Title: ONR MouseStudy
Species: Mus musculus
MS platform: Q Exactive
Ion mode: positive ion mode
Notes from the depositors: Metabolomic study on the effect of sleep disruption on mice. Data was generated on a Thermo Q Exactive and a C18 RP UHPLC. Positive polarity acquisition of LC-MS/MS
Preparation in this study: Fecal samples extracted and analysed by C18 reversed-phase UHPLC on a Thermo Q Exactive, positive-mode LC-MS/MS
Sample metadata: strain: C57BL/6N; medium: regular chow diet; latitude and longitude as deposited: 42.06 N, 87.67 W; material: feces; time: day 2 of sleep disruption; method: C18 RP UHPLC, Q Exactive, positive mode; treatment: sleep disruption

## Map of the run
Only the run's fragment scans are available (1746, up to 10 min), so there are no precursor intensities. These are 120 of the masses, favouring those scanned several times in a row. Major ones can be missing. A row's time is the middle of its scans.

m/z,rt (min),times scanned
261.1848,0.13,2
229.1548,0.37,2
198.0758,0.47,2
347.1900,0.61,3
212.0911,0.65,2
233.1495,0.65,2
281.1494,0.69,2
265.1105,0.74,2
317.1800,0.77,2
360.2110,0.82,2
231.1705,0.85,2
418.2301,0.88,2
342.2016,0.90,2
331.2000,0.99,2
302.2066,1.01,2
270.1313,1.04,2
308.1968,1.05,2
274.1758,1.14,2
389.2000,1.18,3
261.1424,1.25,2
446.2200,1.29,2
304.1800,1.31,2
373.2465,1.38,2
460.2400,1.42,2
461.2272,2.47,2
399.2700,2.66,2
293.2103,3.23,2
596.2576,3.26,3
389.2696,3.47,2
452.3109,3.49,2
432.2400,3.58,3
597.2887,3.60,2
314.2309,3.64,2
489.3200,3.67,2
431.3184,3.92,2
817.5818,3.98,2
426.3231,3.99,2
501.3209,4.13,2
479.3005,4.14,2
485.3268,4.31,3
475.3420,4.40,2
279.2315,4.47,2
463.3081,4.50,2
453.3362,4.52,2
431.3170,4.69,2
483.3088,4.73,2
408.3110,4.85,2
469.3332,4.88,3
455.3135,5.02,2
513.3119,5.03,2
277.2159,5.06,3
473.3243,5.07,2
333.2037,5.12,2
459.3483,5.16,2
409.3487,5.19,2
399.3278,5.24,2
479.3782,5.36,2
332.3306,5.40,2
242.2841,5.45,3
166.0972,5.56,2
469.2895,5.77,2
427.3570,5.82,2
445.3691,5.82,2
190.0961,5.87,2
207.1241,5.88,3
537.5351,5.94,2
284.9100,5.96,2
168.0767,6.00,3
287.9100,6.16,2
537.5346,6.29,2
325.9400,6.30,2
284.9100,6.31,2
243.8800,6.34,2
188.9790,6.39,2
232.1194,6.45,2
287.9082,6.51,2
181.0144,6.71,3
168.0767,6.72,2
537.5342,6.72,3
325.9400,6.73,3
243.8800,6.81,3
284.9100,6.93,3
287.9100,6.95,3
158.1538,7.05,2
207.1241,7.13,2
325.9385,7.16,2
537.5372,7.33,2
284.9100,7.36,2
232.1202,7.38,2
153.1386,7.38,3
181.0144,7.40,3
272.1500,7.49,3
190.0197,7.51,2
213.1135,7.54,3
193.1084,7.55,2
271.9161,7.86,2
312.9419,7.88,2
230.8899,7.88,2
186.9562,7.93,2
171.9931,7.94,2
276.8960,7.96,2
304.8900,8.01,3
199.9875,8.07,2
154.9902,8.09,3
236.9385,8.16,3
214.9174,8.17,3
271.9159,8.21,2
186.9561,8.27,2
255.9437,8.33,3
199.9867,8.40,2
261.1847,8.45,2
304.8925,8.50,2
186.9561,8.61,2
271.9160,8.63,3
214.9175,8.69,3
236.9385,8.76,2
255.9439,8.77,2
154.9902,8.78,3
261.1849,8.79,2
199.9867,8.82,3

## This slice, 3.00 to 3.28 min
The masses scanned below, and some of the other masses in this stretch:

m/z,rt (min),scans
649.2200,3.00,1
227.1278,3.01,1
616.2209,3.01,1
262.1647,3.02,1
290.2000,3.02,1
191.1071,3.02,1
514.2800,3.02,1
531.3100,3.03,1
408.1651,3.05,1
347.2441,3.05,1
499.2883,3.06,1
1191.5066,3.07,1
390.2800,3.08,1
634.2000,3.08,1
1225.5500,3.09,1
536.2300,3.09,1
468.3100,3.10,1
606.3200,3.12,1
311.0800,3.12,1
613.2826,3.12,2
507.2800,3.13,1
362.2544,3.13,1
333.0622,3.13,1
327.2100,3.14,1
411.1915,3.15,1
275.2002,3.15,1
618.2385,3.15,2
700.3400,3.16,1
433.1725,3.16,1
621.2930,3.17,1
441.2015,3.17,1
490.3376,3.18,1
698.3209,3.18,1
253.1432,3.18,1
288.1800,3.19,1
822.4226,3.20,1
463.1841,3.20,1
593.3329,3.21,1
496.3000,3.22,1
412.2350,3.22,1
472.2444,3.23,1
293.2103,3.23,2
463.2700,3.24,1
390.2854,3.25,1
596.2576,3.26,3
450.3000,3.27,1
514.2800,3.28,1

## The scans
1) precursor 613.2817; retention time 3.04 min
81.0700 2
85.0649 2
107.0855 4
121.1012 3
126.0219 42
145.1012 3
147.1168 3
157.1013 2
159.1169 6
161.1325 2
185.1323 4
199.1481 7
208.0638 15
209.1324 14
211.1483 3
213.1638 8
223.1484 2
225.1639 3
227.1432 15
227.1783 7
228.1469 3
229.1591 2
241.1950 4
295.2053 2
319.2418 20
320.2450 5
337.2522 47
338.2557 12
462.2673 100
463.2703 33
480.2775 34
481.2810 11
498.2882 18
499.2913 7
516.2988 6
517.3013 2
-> Tentatively 3-Sulfocholyltaurine, CC(CCC(=O)NCCS(=O)(=O)O)C1CCC2C3C(O)CC4CC(OS(=O)(=O)O)CCC4(C)C3CC(O)C12C or a related isomer (C26H45NO10S2, [M+NH4]+). Likely class: Steroids and steroid derivatives.
Peak formulas, by exact mass: 516.2988 C26H46NO7S+ loss of H3NO3S; 241.1950 C18H25+; 227.1783 C17H23+; 227.1432 C16H19O+; 213.1638 C16H21+; 208.0638 C7H14NO4S+; 199.1481 C15H19+; 159.1169 C12H15+; 126.0219 C2H8NO3S+
Chance of each structure for C26H45NO10S2 [M+NH4]+: 3-Sulfocholyltaurine, CC(CCC(=O)NCCS(=O)(=O)O)C1CCC2C3C(O)CC4CC(OS(=O)(=O)O)CCC4(C)C3CC(O)C12C, p=0.28; CC(CCC(=O)NCCS(=O)(=O)O)C1CCC2C3C(OS(=O)(=O)O)CC4CC(O)CCC4(C)C3CC(O)C12C, p=0.14; CC(CCC(=O)NCCS(=O)(=O)O)C1CCC2C3C(O)CC4CC(O)CCC4(C)C3CC(OS(=O)(=O)O)C12C (in silico), p=0.03; not listed, p=0.55

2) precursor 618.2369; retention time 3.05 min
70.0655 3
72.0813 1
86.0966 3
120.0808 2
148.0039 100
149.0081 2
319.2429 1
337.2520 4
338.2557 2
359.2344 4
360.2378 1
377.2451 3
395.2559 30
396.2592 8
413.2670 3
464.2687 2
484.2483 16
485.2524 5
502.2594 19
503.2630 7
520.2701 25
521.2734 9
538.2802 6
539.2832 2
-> Tentatively 3-Sulfocholyltaurine, CC(CCC(=O)NCCS(=O)(=O)O)C1CCC2C3C(O)CC4CC(OS(=O)(=O)O)CCC4(C)C3CC(O)C12C or a related isomer (C26H45NO10S2, [M+Na]+).
Peak formulas, by exact mass: 538.2802 C26H45NNaO7S+ loss of SO3; 520.2701 C26H43NNaO6S+ loss of H2O4S
Chance of each structure for C26H45NO10S2 [M+Na]+: 3-Sulfocholyltaurine, CC(CCC(=O)NCCS(=O)(=O)O)C1CCC2C3C(O)CC4CC(OS(=O)(=O)O)CCC4(C)C3CC(O)C12C, p=0.14; CC(CCC(=O)NCCS(=O)(=O)O)C1CCC2C3C(OS(=O)(=O)O)CC4CC(O)CCC4(C)C3CC(O)C12C, p=0.09; CC(CCC(=O)NCCS(=O)(=O)O)C1CCC2C3C(OS(=O)(=O)O)C(O)C4CC(O)CCC4(C)C3CCC12C, p=0.07; not listed, p=0.70

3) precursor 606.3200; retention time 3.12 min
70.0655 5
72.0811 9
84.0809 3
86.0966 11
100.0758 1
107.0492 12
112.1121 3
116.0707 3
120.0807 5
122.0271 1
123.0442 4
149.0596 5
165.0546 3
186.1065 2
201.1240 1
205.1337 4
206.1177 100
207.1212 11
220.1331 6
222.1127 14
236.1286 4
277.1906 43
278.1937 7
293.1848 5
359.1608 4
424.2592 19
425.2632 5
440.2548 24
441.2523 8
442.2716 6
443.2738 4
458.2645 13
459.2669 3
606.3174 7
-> Best ion formula, uncertain: C34H44N3O7+.
Peak formulas, by exact mass: 606.3174 C34H44N3O7+ (precursor); 458.2645 C25H36N3O5+; 442.2716 C25H36N3O4+; 441.2523 C29H33N2O2+; 440.2548 C25H34N3O4+; 424.2592 C25H34N3O3+; 359.1608 C19H23N2O5+; 293.1848 C16H25N2O3+; 277.1906 C16H25N2O2+; 222.1127 C12H16NO3+; 220.1331 C13H18NO2+; 206.1177 C12H16NO2+; 205.1337 C12H17N2O+; 149.0596 C9H9O2+; 120.0807 C8H10N+; 107.0492 C7H7O+; 86.0966 C5H12N+; 72.0811 C4H10N+; 70.0655 C4H8N+
Chance of each structure for C34H43N3O7 [M+H]+: O=C(CCc1ccc(O)cc1)NCCCCN(CCCNC(=O)CCc1ccc(O)cc1)C(=O)CCc1ccc(O)c(O)c1 (in silico), p=0.06; O=C(CCc1ccc(O)c(O)c1)NCCCCN(CCCNC(=O)CCc1ccc(O)cc1)C(=O)CCc1ccc(O)cc1 (in silico), p=0.04; not listed, p=0.90

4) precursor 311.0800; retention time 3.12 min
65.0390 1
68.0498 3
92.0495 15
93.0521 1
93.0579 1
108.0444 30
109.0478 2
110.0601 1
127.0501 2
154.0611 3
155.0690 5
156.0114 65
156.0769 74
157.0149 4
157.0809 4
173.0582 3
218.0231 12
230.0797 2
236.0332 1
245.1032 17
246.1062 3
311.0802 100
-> Putatively Sulfadimethoxine (C12H14N4O4S, [M+H]+): COc1cc(NS(=O)(=O)c2ccc(N)cc2)nc(OC)n1 The spectrum does not separate it from Sulfadoxine (COc1ncnc(NS(=O)(=O)c2ccc(N)cc2)c1OC).
Peak formulas, by exact mass: 311.0802 C12H15N4O4S+ (precursor); 245.1032 C12H13N4O2+ loss of H2O2S; 218.0231 C6H8N3O4S+ loss of C6H7N; 156.0769 C6H10N3O2+; 156.0114 C6H6NO2S+; 154.0611 C6H8N3O2+; 127.0501 C5H7N2O2+; 110.0601 C6H8NO+; 108.0444 C6H6NO+; 92.0495 C6H6N+; 65.0390 C5H5+

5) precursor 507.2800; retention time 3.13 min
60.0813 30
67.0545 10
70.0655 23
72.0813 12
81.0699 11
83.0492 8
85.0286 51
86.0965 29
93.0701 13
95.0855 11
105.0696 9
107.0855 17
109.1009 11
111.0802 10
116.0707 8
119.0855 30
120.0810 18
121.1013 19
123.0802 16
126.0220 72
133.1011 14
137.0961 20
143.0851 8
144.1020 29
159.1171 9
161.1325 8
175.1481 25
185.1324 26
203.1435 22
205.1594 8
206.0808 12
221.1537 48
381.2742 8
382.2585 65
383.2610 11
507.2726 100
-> Fragments with one fitting formula: 161.1325 C12H17+, 159.1171 C12H15+, 143.0851 C11H11+, 133.1011 C10H13+, 121.1013 C9H13+, 120.0810 C8H10N+, 119.0855 C9H11+, 116.0707 C5H10NO2+, 109.1009 C8H13+, 107.0855 C8H11+, 105.0696 C8H9+, 95.0855 C7H11+, 93.0701 C7H9+, 86.0965 C5H12N+, 85.0286 C4H5O2+, 81.0699 C6H9+, 72.0813 C4H10N+, 70.0655 C4H8N+, 67.0545 C5H7+, 60.0813 C3H10N+. Commonly read as 120.0810 (phenylalanine immonium), 86.0965 (leucine or isoleucine immonium), 85.0286 (the acylcarnitine marker), though other structures fit.

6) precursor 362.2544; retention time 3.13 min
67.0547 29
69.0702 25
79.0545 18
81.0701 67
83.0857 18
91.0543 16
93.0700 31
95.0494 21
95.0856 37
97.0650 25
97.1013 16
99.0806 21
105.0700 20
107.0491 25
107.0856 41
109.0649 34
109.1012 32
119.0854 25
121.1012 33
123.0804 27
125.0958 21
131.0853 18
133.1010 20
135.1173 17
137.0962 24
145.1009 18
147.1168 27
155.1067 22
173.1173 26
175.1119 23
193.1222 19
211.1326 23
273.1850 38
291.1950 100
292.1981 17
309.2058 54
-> C18H36NO6+; most likely C18H32O6 as [M+NH4]+. No structure assigned.
Peak formulas, by exact mass: 309.2058 C18H29O4+ loss of 2 H2O + NH3; 291.1950 C18H27O3+; 273.1850 C18H25O2+; 193.1222 C12H17O2+; 175.1119 C12H15O+; 173.1173 C9H17O3+; 155.1067 C9H15O2+; 147.1168 C11H15+; 145.1009 C11H13+; 137.0962 C9H13O+; 135.1173 C10H15+; 133.1010 C10H13+; 131.0853 C10H11+; 125.0958 C8H13O+; 123.0804 C8H11O+; 121.1012 C9H13+; 119.0854 C9H11+; 109.1012 C8H13+; 109.0649 C7H9O+; 107.0856 C8H11+; 107.0491 C7H7O+; 105.0700 C8H9+; 99.0806 C6H11O+; 97.1013 C7H13+; 97.0650 C6H9O+; 95.0856 C7H11+; 95.0494 C6H7O+; 93.0700 C7H9+; 91.0543 C7H7+; 83.0857 C6H11+; 81.0701 C6H9+; 79.0545 C6H7+; 69.0702 C5H9+; 67.0547 C5H7+
Chance of each structure for C18H32O6 [M+NH4]+: delta14-10-PhytoF, CCC(O)C=CC1OC(C(O)CCCCCCCC(=O)O)CC1O, p=0.13; delta14-9-PhytoF, CCC(O)C=CC(O)C1CC(O)C(CCCCCCCC(=O)O)O1, p=0.09; delta10-13-PhytoF, CCC1OC(C(O)C=CC(O)CCCCCCCC(=O)O)CC1O, p=0.04; FA 18:2+4O, CCC(O)C1CC(O)C(C=CC(O)CCCCCCCC(=O)O)O1, p=0.04; not listed, p=0.70

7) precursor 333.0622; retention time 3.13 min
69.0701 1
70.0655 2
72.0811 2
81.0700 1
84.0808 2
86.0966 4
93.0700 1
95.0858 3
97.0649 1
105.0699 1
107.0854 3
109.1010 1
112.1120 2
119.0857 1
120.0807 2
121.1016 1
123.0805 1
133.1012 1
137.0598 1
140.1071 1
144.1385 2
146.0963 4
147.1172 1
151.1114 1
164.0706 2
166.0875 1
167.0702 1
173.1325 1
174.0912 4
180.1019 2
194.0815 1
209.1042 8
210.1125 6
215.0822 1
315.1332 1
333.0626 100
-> Appears at about the same time as scan 4, and the two masses fit one molecule, C12H14N4O4S, as [M+H]+ there and [M+Na]+ here. Likely Sulfadimethoxine, COc1cc(NS(=O)(=O)c2ccc(N)cc2)nc(OC)n1 (C12H14N4O4S, [M+Na]+). This ion alone may not settle the call.
Peak formulas, by exact mass: 333.0626 C12H14N4NaO4S+ (precursor); 209.1042 C9H13N4O2+; 194.0815 C10H12NO3+; 180.1019 C10H14NO2+; 174.0912 C11H12NO+; 167.0702 C9H11O3+; 164.0706 C9H10NO2+; 151.1114 C8H13N3+•; 146.0963 C10H12N+; 137.0598 C8H9O2+; 133.1012 C10H13+; 123.0805 C8H11O+; 121.1016 C9H13+; 120.0807 C8H10N+; 119.0857 C9H11+; 109.1010 C8H13+; 107.0854 C8H11+; 105.0699 C8H9+; 97.0649 C6H9O+; 95.0858 C7H11+; 93.0700 C7H9+; 84.0808 C5H10N+; 81.0700 C6H9+; 72.0811 C4H10N+; 70.0655 C4H8N+; 69.0701 C5H9+

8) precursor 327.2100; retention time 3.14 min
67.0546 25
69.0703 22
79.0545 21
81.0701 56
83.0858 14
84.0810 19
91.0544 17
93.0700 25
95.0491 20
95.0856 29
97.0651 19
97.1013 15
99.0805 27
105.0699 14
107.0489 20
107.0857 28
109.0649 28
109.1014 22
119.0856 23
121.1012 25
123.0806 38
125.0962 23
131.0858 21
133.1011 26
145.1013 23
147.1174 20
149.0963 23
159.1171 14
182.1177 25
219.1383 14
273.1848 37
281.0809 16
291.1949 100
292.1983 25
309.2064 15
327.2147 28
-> Fragments with one fitting formula: 159.1171 C12H15+, 149.0963 C10H13O+, 147.1174 C11H15+, 145.1013 C11H13+, 133.1011 C10H13+, 131.0858 C10H11+, 123.0806 C8H11O+, 121.1012 C9H13+, 119.0856 C9H11+, 109.1014 C8H13+, 107.0857 C8H11+, 105.0699 C8H9+, 97.1013 C7H13+, 97.0651 C6H9O+, 95.0856 C7H11+, 93.0700 C7H9+, 91.0544 C7H7+, 84.0810 C5H10N+, 83.0858 C6H11+, 81.0701 C6H9+, 79.0545 C6H7+, 69.0703 C5H9+, 67.0546 C5H7+. Commonly read as 91.0544 (benzyl or tropylium), 84.0810 (lysine or pipecolate immonium), though other structures fit.

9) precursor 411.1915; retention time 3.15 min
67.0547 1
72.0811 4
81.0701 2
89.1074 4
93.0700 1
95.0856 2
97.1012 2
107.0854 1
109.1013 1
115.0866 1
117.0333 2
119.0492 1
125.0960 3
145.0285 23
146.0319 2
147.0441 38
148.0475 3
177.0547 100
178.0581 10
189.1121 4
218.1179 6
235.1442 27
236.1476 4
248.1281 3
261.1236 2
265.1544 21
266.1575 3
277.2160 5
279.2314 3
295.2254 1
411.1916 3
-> Likely COc1cc(C=CC(=O)NCCCCNC(=O)C=Cc2ccc(O)cc2)ccc1O (C23H26N2O5, [M+H]+).
Peak formulas, by exact mass: 411.1916 C23H27N2O5+ (precursor); 265.1544 C14H21N2O3+; 235.1442 C13H19N2O2+ (piece *NCCCCNC(=O)C=Cc1ccc(O)cc1); 218.1179 C13H16NO2+ (piece *CCCCNC(=O)C=Cc1ccc(O)cc1); 177.0547 C10H9O3+ feruloyl acylium; 147.0441 C9H7O2+ coumaroyl acylium; 145.0285 C9H5O2+; 89.1074 C4H13N2+
Chance of each structure for C23H26N2O5 [M+H]+: COc1cc(C=CC(=O)NCCCCNC(=O)C=Cc2ccc(O)cc2)ccc1O, p=0.72; Coumaroyl feruloylputrescine, COc1cc(C=CC(=O)N(CCCCN)C(=O)C=Cc2ccc(O)cc2)ccc1O, p=0.04; not listed, p=0.24

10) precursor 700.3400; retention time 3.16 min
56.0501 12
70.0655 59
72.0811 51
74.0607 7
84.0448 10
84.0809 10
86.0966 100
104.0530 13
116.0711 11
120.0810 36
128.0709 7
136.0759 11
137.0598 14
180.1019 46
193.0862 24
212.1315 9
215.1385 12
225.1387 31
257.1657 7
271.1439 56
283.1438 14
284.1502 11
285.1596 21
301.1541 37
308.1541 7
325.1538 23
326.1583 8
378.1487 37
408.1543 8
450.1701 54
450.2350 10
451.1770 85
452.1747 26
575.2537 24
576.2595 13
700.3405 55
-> Fragments with one fitting formula: 136.0759 C8H10NO+, 128.0709 C6H10NO2+, 120.0810 C8H10N+, 116.0711 C5H10NO2+, 86.0966 C5H12N+, 84.0809 C5H10N+, 84.0448 C4H6NO+, 74.0607 C3H8NO+, 72.0811 C4H10N+, 70.0655 C4H8N+, 56.0501 C3H6N+. Commonly read as 120.0810 (phenylalanine immonium), 86.0966 (leucine or isoleucine immonium), 70.0655 (proline immonium), though other structures fit.

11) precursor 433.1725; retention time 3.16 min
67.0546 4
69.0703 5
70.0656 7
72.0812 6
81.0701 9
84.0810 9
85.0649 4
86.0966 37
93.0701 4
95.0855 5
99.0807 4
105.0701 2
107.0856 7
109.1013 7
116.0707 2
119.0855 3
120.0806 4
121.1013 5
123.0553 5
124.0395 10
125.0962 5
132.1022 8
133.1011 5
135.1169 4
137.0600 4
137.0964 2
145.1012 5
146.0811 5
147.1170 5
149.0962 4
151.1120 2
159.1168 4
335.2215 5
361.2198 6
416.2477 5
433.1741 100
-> Elutes with scan 9, and together they fit one molecule, C23H26N2O5, as [M+H]+ there and [M+Na]+ here. [M+Na]+ of C23H26N2O5; best candidate, uncertain: COc1cc(C=CC(=O)NCCCCNC(=O)C=Cc2ccc(O)cc2)ccc1O. Likely class: Cinnamic acids and derivatives. This ion alone may not settle the call.
Peak formulas, by exact mass: 433.1741 C23H26N2NaO5+ (precursor); 159.1168 C12H15+; 151.1120 C10H15O+; 149.0962 C10H13O+; 147.1170 C11H15+; 146.0811 C6H12NO3+; 145.1012 C11H13+; 137.0964 C9H13O+; 137.0600 C8H9O2+; 135.1169 C10H15+; 133.1011 C10H13+; 132.1022 C6H14NO2+; 125.0962 C8H13O+; 124.0395 C6H6NO2+; 123.0553 C6H7N2O+; 121.1013 C9H13+; 120.0806 C8H10N+; 119.0855 C9H11+; 116.0707 C5H10NO2+; 109.1013 C8H13+; 107.0856 C8H11+; 105.0701 C8H9+; 99.0807 C6H11O+; 95.0855 C7H11+; 93.0701 C7H9+; 86.0966 C5H12N+; 85.0649 C5H9O+; 84.0810 C5H10N+; 81.0701 C6H9+; 72.0812 C4H10N+; 70.0656 C4H8N+; 69.0703 C5H9+; 67.0546 C5H7+

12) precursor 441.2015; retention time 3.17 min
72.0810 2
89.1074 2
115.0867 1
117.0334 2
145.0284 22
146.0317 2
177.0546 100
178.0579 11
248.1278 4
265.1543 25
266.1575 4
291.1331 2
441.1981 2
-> [M+H]+ of Diferuloyl putrescine (C24H28N2O6); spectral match. COc1cc(C=CC(=O)NCCCCNC(=O)C=Cc2ccc(O)c(OC)c2)ccc1O.
Peak formulas, by exact mass: 441.1981 C24H29N2O6+ (precursor); 291.1331 C15H19N2O4+ (piece *C(=O)NCCCCNC(=O)C=Cc1ccc(O)c(OC)c1); 265.1543 C14H21N2O3+ (piece *NCCCCNC(=O)C=Cc1ccc(O)c(OC)c1); 248.1278 C14H18NO3+ (piece *CCCCNC(=O)C=Cc1ccc(O)c(OC)c1); 177.0546 C10H9O3+ feruloyl acylium; 145.0284 C9H5O2+; 117.0334 C8H5O+; 115.0867 C5H11N2O+

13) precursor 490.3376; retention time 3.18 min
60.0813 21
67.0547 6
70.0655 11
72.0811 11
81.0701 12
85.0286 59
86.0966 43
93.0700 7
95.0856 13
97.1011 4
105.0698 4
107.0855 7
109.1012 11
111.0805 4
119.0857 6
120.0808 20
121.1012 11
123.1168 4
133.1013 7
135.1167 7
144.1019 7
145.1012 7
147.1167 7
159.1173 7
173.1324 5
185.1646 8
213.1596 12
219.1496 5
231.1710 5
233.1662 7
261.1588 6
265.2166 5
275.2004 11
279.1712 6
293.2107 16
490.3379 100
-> A weak lead: CAR 18:1;O4, C25H47NO8, [M+H]+. A better scan would help confirm this.
Peak formulas, by exact mass: 490.3379 C25H48NO8+ (precursor); 265.2166 C17H29O2+; 173.1324 C13H17+; 159.1173 C12H15+; 147.1167 C11H15+; 145.1012 C11H13+; 144.1019 C7H14NO2+; 135.1167 C10H15+; 133.1013 C10H13+; 123.1168 C9H15+; 121.1012 C9H13+; 120.0808 C8H10N+; 119.0857 C9H11+; 111.0805 C7H11O+; 109.1012 C8H13+; 107.0855 C8H11+; 105.0698 C8H9+; 97.1011 C7H13+; 95.0856 C7H11+; 93.0700 C7H9+; 86.0966 C5H12N+; 85.0286 C4H5O2+; 81.0701 C6H9+; 72.0811 C4H10N+; 70.0655 C4H8N+; 67.0547 C5H7+; 60.0813 C3H10N+

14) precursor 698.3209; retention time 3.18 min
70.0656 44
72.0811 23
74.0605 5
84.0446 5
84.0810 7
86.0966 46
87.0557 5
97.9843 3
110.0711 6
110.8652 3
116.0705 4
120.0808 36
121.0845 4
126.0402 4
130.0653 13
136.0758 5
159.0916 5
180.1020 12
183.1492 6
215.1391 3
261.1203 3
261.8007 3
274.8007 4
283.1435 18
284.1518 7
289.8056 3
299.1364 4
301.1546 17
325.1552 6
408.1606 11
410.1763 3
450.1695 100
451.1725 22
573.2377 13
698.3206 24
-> C35H48N5O8S+; most likely C35H47N5O8S as [M+H]+. No structure assigned. A better scan would help confirm this.
Peak formulas, by exact mass: 698.3206 C35H48N5O8S+ (precursor); 573.2377 C28H37N4O7S+; 450.1695 C21H28N3O6S+; 183.1492 C10H19N2O+; 180.1020 C10H14NO2+; 159.0916 C10H11N2+; 136.0758 C8H10NO+; 130.0653 C9H8N+; 120.0808 C8H10N+; 110.0711 C5H8N3+; 87.0557 C3H7N2O+; 86.0966 C5H12N+; 84.0810 C5H10N+; 84.0446 C4H6NO+; 74.0605 C3H8NO+; 72.0811 C4H10N+; 70.0656 C4H8N+

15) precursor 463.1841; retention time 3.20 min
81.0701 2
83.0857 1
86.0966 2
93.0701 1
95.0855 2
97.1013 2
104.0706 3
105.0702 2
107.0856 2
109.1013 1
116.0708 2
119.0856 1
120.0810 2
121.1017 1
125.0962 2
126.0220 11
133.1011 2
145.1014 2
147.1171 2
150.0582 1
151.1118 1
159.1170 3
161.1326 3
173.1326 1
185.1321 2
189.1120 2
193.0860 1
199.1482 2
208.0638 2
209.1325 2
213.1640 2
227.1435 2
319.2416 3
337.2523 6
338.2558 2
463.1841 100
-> Appears at about the same time as scan 12, and together they fit one molecule, C24H28N2O6, as [M+H]+ there and [M+Na]+ here. From this scan alone: Fragments with one fitting formula: 173.1326 C13H17+, 161.1326 C12H17+, 159.1170 C12H15+, 147.1171 C11H15+, 145.1014 C11H13+, 133.1011 C10H13+, 121.1017 C9H13+, 120.0810 C8H10N+, 119.0856 C9H11+, 116.0708 C5H10NO2+, 109.1013 C8H13+, 107.0856 C8H11+, 105.0702 C8H9+, 104.0706 C4H10NO2+, 97.1013 C7H13+, 95.0855 C7H11+, 93.0701 C7H9+, 86.0966 C5H12N+, 83.0857 C6H11+, 81.0701 C6H9+. Commonly read as 120.0810 (phenylalanine immonium), 86.0966 (leucine or isoleucine immonium), though other structures fit.

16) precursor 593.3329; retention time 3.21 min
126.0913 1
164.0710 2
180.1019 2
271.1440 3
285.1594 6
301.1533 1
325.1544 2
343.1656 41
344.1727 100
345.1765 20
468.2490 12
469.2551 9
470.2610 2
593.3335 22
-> C33H45N4O6+; most likely C33H44N4O6 as [M+H]+. No structure assigned.
Peak formulas, by exact mass: 593.3335 C33H45N4O6+ (precursor); 468.2490 C26H34N3O5+; 344.1727 C19H24N2O4+•; 343.1656 C19H23N2O4+; 285.1594 C17H21N2O2+
Chance of each structure for C33H44N4O6 [M+H]+: CCC1=C(C)C(Cc2[nH]c(C=C3N=C(CC4NC(=O)C(C)C4CC)C(C)=C3CCC(=O)O)c(CCC(=O)O)c2C)NC1=O (in silico), p=0.16; not listed, p=0.84

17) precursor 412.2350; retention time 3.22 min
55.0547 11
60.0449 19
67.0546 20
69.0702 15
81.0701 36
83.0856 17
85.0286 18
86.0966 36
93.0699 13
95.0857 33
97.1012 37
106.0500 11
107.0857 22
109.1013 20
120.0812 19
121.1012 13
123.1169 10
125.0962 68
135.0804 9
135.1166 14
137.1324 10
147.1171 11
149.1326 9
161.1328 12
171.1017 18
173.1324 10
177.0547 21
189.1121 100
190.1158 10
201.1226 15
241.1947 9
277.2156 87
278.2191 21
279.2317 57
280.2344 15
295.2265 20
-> Best ion formula, uncertain: C18H38NO7S+. A better scan would help confirm this.
Peak formulas, by exact mass: 189.1121 C9H17O4+; 177.0547 C10H9O3+; 173.1324 C13H17+; 171.1017 C9H15O3+; 161.1328 C12H17+; 149.1326 C11H17+; 147.1171 C11H15+; 137.1324 C10H17+; 135.1166 C10H15+; 135.0804 C9H11O+; 125.0962 C8H13O+; 123.1169 C9H15+; 121.1012 C9H13+; 109.1013 C8H13+; 107.0857 C8H11+; 97.1012 C7H13+; 95.0857 C7H11+; 93.0699 C7H9+; 85.0286 C4H5O2+; 83.0856 C6H11+; 81.0701 C6H9+; 69.0702 C5H9+; 67.0546 C5H7+; 55.0547 C4H7+

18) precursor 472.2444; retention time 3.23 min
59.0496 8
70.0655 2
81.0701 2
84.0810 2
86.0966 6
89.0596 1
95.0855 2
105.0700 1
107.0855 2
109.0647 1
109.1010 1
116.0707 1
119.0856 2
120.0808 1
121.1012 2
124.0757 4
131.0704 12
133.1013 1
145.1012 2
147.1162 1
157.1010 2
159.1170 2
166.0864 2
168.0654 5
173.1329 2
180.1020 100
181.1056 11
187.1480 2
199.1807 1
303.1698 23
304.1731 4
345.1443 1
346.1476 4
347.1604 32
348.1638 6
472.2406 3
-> Best ion formula, uncertain: C25H34N3O6+. This spectrum alone may not be enough to confirm it.
Peak formulas, by exact mass: 472.2406 C25H34N3O6+ (precursor); 347.1604 C18H23N2O5+; 303.1698 C17H23N2O3+; 180.1020 C10H14NO2+; 168.0654 C8H10NO3+; 131.0704 C6H11O3+; 124.0757 C7H10NO+; 86.0966 C5H12N+; 59.0496 C3H7O+
Chance of each structure for C25H33N3O6 [M+H]+: O=C(C=Cc1ccc(O)c(O)c1)NCCCCNCCCNC(=O)CCc1ccc(O)c(O)c1, p=0.10; NCCCCN(CCCNC(=O)CCc1ccc(O)c(O)c1)C(=O)C=Cc1ccc(O)c(O)c1 (in silico), p=0.03; not listed, p=0.87

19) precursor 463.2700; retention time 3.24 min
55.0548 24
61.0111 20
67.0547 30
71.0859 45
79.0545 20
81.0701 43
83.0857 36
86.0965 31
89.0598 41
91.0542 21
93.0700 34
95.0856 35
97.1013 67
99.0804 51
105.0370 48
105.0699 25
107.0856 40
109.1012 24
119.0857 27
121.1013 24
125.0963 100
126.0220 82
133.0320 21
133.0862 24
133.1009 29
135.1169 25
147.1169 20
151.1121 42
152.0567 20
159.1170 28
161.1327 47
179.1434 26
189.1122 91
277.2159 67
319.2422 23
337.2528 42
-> Fragments with one fitting formula: 161.1327 C12H17+, 159.1170 C12H15+, 151.1121 C10H15O+, 147.1169 C11H15+, 135.1169 C10H15+, 133.1009 C10H13+, 133.0862 C6H13O3+, 125.0963 C8H13O+, 121.1013 C9H13+, 119.0857 C9H11+, 109.1012 C8H13+, 107.0856 C8H11+, 105.0699 C8H9+, 97.1013 C7H13+, 95.0856 C7H11+, 93.0700 C7H9+, 91.0542 C7H7+, 89.0598 C4H9O2+, 86.0965 C5H12N+, 83.0857 C6H11+, 81.0701 C6H9+, 79.0545 C6H7+, 71.0859 C5H11+, 67.0547 C5H7+, 55.0548 C4H7+. Commonly read as 133.0862 (polyethylene glycol unit), 91.0542 (benzyl or tropylium), 89.0598 (polyethylene glycol unit), though other structures fit.

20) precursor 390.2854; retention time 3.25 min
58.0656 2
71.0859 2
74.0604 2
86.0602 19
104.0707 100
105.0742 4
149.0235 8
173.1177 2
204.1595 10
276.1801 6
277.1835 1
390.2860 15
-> Candidate ion formulas, none certain: C20H40NO6+ 0.89. If C20H40NO6+: fragments: 276.1801 C13H26NO5+, 204.1595 C10H22NO3+, 149.0235 C8H5O3+, 104.0707 C4H10NO2+, 86.0602 C4H8NO+.

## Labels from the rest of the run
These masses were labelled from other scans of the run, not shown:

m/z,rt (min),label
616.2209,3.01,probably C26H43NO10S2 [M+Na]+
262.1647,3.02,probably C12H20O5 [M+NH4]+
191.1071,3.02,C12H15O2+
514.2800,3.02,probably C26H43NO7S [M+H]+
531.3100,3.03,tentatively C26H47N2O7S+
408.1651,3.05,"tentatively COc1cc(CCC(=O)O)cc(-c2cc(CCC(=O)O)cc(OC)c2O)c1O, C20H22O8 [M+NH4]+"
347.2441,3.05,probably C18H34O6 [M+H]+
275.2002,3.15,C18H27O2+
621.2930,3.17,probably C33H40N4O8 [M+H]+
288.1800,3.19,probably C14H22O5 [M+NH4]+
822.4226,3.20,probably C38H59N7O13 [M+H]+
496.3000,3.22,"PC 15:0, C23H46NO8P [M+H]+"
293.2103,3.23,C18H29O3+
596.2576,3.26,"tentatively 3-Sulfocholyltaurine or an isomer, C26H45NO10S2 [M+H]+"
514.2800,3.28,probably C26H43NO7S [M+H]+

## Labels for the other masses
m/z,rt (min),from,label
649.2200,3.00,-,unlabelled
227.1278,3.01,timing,probably [M+H-H2O]+ of the molecule that gives 262.1647 (C12H20O5)
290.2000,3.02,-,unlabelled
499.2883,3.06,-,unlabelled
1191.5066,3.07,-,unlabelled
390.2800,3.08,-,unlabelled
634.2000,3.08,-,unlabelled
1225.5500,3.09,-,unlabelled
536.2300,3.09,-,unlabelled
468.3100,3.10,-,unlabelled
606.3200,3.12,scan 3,tentatively C34H44N3O7+
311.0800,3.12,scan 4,"putatively Sulfadimethoxine or an isomer, C12H14N4O4S [M+H]+, often an added standard"
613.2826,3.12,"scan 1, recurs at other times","tentatively 3-Sulfocholyltaurine or an isomer, C26H45NO10S2 [M+NH4]+ (perhaps background, or a peak's tail)"
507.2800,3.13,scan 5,unlabelled
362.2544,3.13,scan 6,probably C18H32O6 [M+NH4]+
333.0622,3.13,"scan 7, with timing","probably [M+Na]+ of the molecule that gives 311.0800 (putatively Sulfadimethoxine or an isomer), often an added standard"
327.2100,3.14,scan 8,unlabelled
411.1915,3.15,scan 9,"likely COc1cc(C=CC(=O)NCCCCNC(=O)C=Cc2ccc(O)cc2)ccc1O, C23H26N2O5 [M+H]+"
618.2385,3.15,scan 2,"tentatively 3-Sulfocholyltaurine or an isomer, C26H45NO10S2 [M+Na]+"
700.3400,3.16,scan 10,unlabelled
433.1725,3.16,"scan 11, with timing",probably [M+Na]+ of the molecule that gives 411.1915 (C23H26N2O5)
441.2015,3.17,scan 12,"putatively Diferuloyl putrescine, C24H28N2O6 [M+H]+"
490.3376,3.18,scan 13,"tentatively CAR 18:1;O4, C25H47NO8 [M+H]+"
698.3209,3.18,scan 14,probably C35H47N5O8S [M+H]+
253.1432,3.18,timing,probably [M+H-H2O]+ of the molecule that gives 288.1800 (C14H22O5)
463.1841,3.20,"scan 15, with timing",probably [M+Na]+ of the molecule that gives 441.2015 (putatively Diferuloyl putrescine)
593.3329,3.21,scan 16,probably C33H44N4O6 [M+H]+
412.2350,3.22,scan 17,tentatively C18H38NO7S+
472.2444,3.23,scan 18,tentatively C25H34N3O6+
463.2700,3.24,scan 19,unlabelled
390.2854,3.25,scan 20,unlabelled
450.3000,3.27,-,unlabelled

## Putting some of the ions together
- At 3.02 min, 2 masses probably come from one molecule, C12H20O5: 262.1647 [M+NH4]+ and 227.1278 [M+H-H2O]+.
- At 3.12 min, 2 masses probably come from one molecule, putatively Sulfadimethoxine or an isomer (C12H14N4O4S), often an added standard: 311.0800 [M+H]+ and 333.0622 [M+Na]+.
- At 3.15 min, 2 masses probably come from one molecule, likely COc1cc(C=CC(=O)NCCCCNC(=O)C=Cc2ccc(O)cc2)ccc1O (C23H26N2O5): 411.1915 [M+H]+ and 433.1725 [M+Na]+.
- At 3.17 min, 2 masses probably come from one molecule, putatively Diferuloyl putrescine (C24H28N2O6): 441.2015 [M+H]+ and 463.1841 [M+Na]+.
- At 3.19 min, 2 masses probably come from one molecule, C14H22O5: 288.1800 [M+NH4]+ and 253.1432 [M+H-H2O]+.